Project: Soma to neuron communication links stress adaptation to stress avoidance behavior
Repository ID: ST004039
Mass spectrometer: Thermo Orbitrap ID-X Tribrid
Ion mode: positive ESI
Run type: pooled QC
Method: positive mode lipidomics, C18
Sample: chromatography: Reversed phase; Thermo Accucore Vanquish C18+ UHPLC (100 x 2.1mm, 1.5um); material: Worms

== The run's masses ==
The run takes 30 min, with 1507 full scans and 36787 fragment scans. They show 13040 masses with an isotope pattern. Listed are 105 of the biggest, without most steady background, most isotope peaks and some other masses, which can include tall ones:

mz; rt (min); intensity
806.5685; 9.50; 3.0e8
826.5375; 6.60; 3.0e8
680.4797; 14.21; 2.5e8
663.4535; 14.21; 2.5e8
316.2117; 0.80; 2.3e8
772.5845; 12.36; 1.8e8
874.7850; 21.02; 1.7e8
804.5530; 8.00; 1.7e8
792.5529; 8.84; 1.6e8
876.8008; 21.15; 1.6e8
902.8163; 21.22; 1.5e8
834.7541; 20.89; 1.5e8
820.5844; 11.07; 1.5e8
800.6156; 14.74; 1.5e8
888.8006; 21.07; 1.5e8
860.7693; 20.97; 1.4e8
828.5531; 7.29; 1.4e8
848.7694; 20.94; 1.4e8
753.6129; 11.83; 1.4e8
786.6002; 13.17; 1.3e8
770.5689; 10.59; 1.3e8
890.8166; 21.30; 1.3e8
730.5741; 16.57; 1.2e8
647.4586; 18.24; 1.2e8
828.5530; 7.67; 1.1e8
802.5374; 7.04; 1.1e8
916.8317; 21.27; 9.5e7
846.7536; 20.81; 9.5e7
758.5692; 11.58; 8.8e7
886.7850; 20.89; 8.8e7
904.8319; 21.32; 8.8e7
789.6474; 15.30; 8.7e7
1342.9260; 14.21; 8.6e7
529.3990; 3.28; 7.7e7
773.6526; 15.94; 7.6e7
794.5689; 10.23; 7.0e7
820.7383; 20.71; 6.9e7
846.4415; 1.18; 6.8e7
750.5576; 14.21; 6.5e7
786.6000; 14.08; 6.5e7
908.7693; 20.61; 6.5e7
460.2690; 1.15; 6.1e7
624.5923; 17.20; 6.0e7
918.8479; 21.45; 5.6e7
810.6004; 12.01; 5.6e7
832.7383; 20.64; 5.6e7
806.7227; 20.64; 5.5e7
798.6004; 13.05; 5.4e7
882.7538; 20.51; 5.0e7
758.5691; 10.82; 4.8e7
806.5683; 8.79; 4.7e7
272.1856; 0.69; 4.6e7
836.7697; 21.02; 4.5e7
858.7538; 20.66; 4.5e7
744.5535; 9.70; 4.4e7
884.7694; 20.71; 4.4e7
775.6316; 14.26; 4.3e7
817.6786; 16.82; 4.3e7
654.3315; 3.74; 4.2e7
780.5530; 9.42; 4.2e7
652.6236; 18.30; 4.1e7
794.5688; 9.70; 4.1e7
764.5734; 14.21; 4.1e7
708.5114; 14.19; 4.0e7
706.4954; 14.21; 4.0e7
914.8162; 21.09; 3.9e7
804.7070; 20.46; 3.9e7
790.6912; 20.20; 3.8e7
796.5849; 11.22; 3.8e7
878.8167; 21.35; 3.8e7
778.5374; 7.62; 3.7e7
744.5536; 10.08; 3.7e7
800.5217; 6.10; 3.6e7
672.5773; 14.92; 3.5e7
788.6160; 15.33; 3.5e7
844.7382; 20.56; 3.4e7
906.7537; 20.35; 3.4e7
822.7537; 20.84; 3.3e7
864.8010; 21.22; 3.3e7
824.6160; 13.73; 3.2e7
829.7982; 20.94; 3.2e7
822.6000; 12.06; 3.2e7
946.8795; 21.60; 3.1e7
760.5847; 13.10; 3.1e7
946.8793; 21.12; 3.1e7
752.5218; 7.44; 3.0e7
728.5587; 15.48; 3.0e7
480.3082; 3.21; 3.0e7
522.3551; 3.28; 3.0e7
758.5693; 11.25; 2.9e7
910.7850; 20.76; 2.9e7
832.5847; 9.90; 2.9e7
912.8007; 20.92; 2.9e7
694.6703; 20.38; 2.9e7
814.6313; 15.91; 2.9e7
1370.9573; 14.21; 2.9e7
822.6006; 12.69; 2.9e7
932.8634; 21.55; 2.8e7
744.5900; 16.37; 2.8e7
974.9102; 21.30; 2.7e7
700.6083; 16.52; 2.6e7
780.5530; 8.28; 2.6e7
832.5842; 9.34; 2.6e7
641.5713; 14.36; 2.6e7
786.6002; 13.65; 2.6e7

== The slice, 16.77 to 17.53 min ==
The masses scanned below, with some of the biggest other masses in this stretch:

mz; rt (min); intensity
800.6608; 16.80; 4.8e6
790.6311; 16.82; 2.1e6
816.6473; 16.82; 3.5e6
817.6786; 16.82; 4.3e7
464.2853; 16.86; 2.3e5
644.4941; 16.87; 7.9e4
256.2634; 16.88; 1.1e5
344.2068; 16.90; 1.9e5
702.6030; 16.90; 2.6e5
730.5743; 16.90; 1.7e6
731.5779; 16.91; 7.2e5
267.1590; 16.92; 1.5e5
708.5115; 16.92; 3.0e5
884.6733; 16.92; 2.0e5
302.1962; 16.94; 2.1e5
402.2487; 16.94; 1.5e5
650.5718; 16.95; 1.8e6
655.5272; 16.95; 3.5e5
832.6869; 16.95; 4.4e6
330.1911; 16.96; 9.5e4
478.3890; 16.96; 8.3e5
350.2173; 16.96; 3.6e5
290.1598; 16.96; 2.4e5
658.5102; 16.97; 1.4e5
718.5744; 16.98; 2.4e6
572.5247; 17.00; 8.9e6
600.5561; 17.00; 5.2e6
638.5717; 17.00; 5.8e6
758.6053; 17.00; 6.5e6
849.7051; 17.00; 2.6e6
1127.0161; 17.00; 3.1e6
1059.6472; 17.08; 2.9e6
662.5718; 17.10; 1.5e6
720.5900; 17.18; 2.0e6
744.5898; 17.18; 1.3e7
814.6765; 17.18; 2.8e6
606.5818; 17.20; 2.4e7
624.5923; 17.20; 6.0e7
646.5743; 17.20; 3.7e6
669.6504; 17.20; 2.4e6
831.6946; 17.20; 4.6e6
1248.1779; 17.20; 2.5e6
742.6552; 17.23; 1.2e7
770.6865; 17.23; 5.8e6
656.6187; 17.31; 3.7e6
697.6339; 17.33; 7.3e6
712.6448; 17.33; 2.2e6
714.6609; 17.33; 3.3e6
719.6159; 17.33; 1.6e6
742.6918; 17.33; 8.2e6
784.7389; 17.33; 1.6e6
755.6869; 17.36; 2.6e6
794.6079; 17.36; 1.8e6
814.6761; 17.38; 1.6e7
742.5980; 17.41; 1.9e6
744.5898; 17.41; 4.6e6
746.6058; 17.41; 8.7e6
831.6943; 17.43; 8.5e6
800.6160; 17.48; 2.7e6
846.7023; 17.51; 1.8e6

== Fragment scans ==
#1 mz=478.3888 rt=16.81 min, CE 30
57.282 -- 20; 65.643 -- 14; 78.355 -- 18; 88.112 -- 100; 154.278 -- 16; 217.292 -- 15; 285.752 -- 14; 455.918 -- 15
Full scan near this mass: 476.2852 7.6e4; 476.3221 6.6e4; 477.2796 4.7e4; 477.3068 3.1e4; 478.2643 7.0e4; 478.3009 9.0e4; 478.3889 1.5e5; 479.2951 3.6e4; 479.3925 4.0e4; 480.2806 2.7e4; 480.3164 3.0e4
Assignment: Ion formula C29H52NO4+; adduct and structure open. Some main peaks are unassigned, so the spectrum may be mixed. The spectrum may be mixed.

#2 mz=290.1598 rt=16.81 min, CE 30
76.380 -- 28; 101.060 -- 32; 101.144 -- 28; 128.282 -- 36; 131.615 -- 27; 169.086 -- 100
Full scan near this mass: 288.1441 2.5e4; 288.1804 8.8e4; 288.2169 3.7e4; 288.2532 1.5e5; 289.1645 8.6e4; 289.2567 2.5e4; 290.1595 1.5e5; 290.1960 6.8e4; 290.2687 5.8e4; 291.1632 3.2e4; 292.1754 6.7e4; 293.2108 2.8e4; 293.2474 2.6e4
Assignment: Likely formula C13H20O6 ([M+NH4]+, ion C13H24NO6+). This scan alone may not settle the call. Confidence 0.86.
Peak assignments:
- m/z 169.086 C9H13O3+
- m/z 101.060 C5H9O2+

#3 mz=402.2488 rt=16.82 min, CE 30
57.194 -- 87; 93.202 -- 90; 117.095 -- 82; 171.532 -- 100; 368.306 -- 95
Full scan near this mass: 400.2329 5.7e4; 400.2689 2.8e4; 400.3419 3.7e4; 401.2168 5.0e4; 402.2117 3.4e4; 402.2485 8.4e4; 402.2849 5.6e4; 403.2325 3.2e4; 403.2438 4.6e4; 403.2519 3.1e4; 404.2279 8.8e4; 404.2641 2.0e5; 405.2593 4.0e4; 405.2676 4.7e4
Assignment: Ion formula probably C20H36NO7+. This ion alone may not settle the call. Some main peaks are unassigned, so the spectrum may be mixed. The spectrum may be mixed.

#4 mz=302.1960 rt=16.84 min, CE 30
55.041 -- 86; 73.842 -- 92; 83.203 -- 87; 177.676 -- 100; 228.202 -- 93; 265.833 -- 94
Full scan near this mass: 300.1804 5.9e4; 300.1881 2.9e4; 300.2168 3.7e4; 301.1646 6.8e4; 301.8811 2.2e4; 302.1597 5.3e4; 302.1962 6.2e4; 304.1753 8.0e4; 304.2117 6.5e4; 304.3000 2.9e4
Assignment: Ion formula probably C15H28NO5+. This scan alone may not settle the call. Some main peaks are unassigned, so the spectrum may be mixed. The spectrum may be mixed.

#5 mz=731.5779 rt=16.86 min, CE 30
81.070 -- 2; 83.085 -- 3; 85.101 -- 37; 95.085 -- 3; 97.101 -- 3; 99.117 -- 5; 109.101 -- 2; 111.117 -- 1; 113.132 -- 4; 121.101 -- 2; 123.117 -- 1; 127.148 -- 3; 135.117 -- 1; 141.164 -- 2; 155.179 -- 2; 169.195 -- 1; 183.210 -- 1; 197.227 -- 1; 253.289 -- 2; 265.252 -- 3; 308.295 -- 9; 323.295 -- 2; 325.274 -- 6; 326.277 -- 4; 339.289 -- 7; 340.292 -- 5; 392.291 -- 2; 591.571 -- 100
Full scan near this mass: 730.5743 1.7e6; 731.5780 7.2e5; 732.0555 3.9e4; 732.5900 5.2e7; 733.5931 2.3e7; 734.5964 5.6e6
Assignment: Ion formula probably C41H81NO7P+. Confidence 0.89. Likely class: Glycerophospholipids. The selected precursor is its M+1 isotope peak.

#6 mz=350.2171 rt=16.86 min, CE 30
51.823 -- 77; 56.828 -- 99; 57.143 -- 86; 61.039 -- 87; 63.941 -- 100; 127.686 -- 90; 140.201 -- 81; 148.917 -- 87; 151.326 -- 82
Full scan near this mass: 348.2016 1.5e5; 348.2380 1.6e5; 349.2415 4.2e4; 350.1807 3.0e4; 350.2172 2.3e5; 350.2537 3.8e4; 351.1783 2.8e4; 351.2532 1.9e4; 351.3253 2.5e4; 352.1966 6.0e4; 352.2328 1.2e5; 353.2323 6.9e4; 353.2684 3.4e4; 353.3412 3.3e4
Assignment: Ion formula probably C16H32NO7+. This ion alone may not settle the call. Some main peaks are unassigned, so the spectrum may be mixed.

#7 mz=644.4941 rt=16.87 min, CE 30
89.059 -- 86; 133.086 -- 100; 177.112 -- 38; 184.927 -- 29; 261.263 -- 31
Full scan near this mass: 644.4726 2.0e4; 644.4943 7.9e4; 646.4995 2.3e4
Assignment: Tentatively CCCCCCCCCCCCOCCOCCOCCOCCOCCOCCOCCOCCOCCOCCO or a related isomer (C32H66O11, [M+NH4]+). Confidence 0.52. Likely class: Organooxygen compounds.
Peak assignments:
- m/z 177.112 C8H17O4+
- m/z 133.086 C6H13O3+
- m/z 89.059 C4H9O2+

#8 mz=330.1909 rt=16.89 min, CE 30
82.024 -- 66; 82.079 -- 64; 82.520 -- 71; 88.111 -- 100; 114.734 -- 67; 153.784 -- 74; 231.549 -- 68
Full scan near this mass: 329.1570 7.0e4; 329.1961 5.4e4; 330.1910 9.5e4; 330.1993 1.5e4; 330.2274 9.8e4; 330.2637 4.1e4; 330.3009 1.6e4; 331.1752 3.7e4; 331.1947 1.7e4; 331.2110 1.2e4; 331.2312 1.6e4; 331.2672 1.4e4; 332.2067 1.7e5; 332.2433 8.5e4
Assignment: Ion formula probably C16H28NO6+. Some main peaks are unassigned, so the spectrum may be mixed. The spectrum may be mixed.

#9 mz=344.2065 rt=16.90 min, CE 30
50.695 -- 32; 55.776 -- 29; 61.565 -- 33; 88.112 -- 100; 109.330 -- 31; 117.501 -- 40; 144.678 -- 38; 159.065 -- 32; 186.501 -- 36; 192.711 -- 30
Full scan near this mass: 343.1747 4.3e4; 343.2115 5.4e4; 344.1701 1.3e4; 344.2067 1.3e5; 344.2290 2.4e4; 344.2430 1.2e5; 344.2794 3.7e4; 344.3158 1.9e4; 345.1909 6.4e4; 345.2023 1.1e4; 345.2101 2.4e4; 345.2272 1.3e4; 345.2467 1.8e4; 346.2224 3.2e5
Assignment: Ion formula probably C17H30NO6+. This ion alone may not settle the call. Some main peaks are unassigned, so the spectrum may be mixed. The spectrum may be mixed.

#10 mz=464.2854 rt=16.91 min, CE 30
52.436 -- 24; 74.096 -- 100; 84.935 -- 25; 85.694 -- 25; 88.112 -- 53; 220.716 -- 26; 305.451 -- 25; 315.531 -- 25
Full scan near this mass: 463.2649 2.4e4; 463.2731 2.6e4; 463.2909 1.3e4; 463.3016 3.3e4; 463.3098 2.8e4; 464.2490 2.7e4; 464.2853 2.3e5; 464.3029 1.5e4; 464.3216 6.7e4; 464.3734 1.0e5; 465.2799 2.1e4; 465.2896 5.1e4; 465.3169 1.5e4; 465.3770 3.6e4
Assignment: Ion formula probably C22H42NO9+. This ion alone may not settle the call. Confidence 0.58.
Peak assignments:
- m/z 88.112 C5H14N+
- m/z 74.096 C4H12N+

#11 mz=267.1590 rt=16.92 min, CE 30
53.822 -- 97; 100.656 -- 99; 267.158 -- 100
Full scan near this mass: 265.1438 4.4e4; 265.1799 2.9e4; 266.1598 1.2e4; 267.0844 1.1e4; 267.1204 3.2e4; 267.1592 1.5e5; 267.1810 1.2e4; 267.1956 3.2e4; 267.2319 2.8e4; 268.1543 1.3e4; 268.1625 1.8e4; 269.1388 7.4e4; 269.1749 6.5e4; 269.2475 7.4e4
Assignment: Ion formula C15H23O4+; adduct and structure open. This scan alone may not settle the call. Some main peaks are unassigned, so the spectrum may be mixed.

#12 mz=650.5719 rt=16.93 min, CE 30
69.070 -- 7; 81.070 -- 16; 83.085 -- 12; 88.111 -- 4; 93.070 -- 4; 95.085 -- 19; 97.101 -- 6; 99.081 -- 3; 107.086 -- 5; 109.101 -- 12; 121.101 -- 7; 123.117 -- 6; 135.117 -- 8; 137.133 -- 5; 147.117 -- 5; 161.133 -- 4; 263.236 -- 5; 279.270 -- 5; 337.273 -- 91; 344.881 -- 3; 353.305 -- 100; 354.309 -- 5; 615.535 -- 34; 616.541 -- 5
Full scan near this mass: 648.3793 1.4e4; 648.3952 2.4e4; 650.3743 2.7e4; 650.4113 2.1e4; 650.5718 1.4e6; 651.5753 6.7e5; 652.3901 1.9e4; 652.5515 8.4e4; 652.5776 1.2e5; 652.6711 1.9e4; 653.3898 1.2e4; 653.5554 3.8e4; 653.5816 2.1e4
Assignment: [M+NH4]+ of DG 18:2_19:1, C40H72O5 (rule-based lipid annotation).
Peak assignments:
- m/z 615.535 C40H71O4+
- m/z 353.305 C22H41O3+
- m/z 337.273 C21H37O3+
- m/z 263.236 C18H31O+
- m/z 147.117 C11H15+
- m/z 137.133 C10H17+
- m/z 135.117 C10H15+
- m/z 123.117 C9H15+
- m/z 121.101 C9H13+
- m/z 109.101 C8H13+
- m/z 107.086 C8H11+
- m/z 97.101 C7H13+
- m/z 95.085 C7H11+
- m/z 93.070 C7H9+
- m/z 88.111 C5H14N+
- m/z 83.085 C6H11+
- m/z 81.070 C6H9+
- m/z 69.070 C5H9+

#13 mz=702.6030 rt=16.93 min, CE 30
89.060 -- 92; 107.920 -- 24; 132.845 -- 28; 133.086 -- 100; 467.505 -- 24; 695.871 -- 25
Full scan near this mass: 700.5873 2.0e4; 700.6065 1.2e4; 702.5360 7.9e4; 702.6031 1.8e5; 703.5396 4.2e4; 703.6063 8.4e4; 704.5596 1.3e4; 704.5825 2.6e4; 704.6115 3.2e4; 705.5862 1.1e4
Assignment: Ion formula probably C44H80NO5+. Confidence 0.78.

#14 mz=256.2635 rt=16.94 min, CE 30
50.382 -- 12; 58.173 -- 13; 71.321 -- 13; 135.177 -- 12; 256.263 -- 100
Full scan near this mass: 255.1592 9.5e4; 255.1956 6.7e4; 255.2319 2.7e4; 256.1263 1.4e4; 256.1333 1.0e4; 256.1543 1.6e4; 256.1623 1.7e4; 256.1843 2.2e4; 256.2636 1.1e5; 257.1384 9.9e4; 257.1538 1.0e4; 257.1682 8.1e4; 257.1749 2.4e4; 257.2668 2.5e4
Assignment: Ion formula probably C16H34NO+. Possibly formed in the source.

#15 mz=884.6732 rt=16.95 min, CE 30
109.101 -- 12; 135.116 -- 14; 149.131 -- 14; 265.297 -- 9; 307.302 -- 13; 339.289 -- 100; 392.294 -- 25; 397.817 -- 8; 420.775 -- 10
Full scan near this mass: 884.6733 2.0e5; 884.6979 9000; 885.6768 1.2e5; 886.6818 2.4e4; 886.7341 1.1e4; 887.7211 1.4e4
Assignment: Ion formula probably C50H95NO9P+. Confidence 0.71.
Peak assignments:
- m/z 392.294 C27H38NO+
- m/z 339.289 C21H39O3+
- m/z 135.116 C10H15+
- m/z 109.101 C8H13+

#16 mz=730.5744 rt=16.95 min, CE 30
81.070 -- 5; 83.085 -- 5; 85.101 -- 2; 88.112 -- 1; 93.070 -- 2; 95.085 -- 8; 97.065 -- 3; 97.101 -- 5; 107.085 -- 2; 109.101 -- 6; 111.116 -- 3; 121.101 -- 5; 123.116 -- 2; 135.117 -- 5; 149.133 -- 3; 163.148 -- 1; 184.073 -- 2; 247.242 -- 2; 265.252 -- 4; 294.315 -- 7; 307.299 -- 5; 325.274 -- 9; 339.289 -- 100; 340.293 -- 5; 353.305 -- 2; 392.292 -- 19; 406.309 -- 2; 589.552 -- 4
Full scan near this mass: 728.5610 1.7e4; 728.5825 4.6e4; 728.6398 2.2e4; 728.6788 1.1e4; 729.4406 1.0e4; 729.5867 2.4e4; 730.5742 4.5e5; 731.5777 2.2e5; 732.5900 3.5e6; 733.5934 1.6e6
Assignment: Ion formula C41H81NO7P+; adduct and structure open. Confidence 1.00. Likely class: Glycerophospholipids.
Peak assignments:
- m/z 392.292 C20H43NO4P+
- m/z 339.289 C21H39O3+
- m/z 325.274 C20H37O3+
- m/z 307.299 C21H39O+
- m/z 294.315 C20H40N+
- m/z 135.117 C10H15+
- m/z 121.101 C9H13+
- m/z 109.101 C8H13+
- m/z 97.101 C7H13+
- m/z 95.085 C7H11+
- m/z 83.085 C6H11+
- m/z 81.070 C6H9+

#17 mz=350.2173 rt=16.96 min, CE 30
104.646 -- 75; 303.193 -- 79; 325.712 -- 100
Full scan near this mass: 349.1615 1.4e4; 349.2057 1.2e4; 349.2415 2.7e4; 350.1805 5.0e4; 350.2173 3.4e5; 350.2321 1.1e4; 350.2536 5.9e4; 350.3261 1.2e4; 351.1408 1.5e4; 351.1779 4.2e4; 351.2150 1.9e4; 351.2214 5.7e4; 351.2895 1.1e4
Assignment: Ion formula probably C16H32NO7+. This ion alone may not settle the call. Some main peaks are unassigned, so the spectrum may be mixed.

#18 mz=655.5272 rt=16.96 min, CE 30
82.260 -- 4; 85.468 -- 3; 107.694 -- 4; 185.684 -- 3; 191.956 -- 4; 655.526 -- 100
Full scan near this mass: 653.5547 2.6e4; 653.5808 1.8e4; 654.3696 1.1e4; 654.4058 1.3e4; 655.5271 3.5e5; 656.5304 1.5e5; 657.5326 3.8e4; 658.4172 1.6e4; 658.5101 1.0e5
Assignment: Comes out with scan 12, and the two masses fit one molecule, C40H72O5, as [M+NH4]+ there and [M+Na]+ here. So this ion is probably C40H72NaO5+.

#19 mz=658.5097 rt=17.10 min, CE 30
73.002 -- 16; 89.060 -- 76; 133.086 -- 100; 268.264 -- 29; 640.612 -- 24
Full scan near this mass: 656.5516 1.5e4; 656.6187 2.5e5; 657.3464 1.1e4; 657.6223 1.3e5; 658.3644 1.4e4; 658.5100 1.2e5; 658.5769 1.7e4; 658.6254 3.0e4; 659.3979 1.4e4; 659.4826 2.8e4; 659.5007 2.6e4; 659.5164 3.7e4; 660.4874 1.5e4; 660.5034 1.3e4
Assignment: Ion formula probably C33H72NO11+. Confidence 0.72.
Peak assignments:
- m/z 268.264 C17H34NO+
- m/z 133.086 C6H13O3+
- m/z 89.060 C4H9O2+

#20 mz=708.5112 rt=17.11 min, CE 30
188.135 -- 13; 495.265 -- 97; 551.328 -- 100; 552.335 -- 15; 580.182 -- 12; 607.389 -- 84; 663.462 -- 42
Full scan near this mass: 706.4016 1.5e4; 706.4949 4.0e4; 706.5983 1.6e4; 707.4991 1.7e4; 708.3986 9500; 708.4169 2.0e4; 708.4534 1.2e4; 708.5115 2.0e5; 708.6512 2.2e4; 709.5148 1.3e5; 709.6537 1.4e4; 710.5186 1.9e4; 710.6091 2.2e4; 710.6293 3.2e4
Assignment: Ranked ion formulas (unconfirmed): C44H71NO4P+, score 0.25.

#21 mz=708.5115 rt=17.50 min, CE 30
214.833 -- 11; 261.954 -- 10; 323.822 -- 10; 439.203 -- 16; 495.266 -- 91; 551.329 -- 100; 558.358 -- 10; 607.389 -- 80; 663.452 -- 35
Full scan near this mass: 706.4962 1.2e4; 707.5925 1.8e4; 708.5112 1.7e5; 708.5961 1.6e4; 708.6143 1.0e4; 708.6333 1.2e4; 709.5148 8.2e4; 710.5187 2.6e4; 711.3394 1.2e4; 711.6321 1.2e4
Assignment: Ranked ion formulas (unconfirmed): C44H71NO4P+, score 0.39. Neutral losses: C2H7N to 663.452.

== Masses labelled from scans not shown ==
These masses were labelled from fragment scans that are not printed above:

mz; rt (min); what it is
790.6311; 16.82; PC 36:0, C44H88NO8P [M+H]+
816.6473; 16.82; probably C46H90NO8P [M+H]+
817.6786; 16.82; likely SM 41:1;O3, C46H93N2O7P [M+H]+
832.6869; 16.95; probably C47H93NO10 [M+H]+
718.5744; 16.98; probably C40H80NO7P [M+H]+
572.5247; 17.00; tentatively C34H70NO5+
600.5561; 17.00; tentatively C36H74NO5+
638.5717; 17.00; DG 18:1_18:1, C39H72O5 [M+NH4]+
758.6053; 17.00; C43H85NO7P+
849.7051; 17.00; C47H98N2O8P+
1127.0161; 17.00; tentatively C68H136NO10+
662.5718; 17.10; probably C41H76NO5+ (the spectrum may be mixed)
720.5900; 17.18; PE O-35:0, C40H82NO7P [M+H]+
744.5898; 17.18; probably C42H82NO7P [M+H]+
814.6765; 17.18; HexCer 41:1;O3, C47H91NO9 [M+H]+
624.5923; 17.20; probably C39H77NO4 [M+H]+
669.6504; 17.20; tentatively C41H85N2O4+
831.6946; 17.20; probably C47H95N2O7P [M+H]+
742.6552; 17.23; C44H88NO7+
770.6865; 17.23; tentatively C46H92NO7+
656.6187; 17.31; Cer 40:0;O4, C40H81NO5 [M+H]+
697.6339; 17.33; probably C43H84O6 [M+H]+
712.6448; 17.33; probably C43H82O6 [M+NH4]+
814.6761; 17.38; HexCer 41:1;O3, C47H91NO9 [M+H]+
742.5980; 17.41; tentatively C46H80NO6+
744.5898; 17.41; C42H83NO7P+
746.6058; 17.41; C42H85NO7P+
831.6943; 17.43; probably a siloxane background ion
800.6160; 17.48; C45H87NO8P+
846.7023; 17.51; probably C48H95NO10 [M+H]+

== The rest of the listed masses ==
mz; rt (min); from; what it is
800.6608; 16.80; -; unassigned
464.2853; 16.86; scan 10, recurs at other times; tentatively C22H42NO9+ (perhaps background, or a peak's tail)
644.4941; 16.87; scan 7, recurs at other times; tentatively CCCCCCCCCCCCOCCOCCOCCOCCOCCOCCOCCOCCOCCOCCO or an isomer, C32H66O11 [M+NH4]+, usually a lab contaminant (perhaps background, or a peak's tail)
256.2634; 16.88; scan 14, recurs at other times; tentatively C16H34NO+ (perhaps background, or a peak's tail)
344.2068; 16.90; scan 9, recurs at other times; tentatively C17H30NO6+ (the spectrum may be mixed) (perhaps background, or a peak's tail)
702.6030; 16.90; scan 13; tentatively C44H80NO5+
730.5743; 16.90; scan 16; C41H81NO7P+
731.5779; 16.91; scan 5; perhaps an isotope peak of C41H81NO7P+
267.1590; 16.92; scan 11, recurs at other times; probably C15H23O4+ (the spectrum may be mixed) (perhaps background, or a peak's tail)
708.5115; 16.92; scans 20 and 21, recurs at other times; unassigned (perhaps background, or a peak's tail)
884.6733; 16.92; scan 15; tentatively C50H95NO9P+
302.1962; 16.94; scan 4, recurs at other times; tentatively C15H28NO5+ (the spectrum may be mixed) (perhaps background, or a peak's tail)
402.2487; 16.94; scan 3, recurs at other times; tentatively C20H36NO7+ (the spectrum may be mixed) (perhaps background, or a peak's tail)
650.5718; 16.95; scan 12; DG 18:2_19:1, C40H72O5 [M+NH4]+
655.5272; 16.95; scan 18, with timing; probably [M+Na]+ of the molecule that gives 650.5718 (DG 18:2_19:1)
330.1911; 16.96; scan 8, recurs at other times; tentatively C16H28NO6+ (the spectrum may be mixed) (perhaps background, or a peak's tail)
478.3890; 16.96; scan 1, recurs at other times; probably C29H52NO4+ (the spectrum may be mixed) (perhaps background, or a peak's tail)
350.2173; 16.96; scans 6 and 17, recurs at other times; tentatively C16H32NO7+ (the spectrum may be mixed) (perhaps background, or a peak's tail)
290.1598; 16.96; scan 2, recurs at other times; probably C13H20O6 [M+NH4]+ (perhaps background, or a peak's tail)
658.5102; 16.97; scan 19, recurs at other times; tentatively C33H72NO11+ (perhaps background, or a peak's tail)
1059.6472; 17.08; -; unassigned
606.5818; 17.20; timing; probably [M+H-H2O]+ of the molecule that gives 624.5923 (C39H77NO4)
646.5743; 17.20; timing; probably [M+Na]+ of the molecule that gives 624.5923 (C39H77NO4)
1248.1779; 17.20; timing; probably [2M+H]+ of the molecule that gives 624.5923 (C39H77NO4)
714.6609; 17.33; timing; probably [M+NH4]+ of the molecule that gives 697.6339 (C43H84O6)
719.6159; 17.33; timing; probably [M+Na]+ of the molecule that gives 697.6339 (C43H84O6)
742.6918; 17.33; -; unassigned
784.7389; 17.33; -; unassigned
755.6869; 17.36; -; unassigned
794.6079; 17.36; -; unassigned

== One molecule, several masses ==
- At 16.95 min, 2 masses probably come from one molecule, DG 18:2_19:1 (C40H72O5): 650.5718 [M+NH4]+ and 655.5272 [M+Na]+.
- At 17.20 min, 4 masses probably come from one molecule, C39H77NO4: 624.5923 [M+H]+, 646.5743 [M+Na]+, 606.5818 [M+H-H2O]+ and 1248.1779 [2M+H]+.
- At 17.33 min, 3 masses probably come from one molecule, C43H84O6: 697.6339 [M+H]+, 719.6159 [M+Na]+ and 714.6609 [M+NH4]+.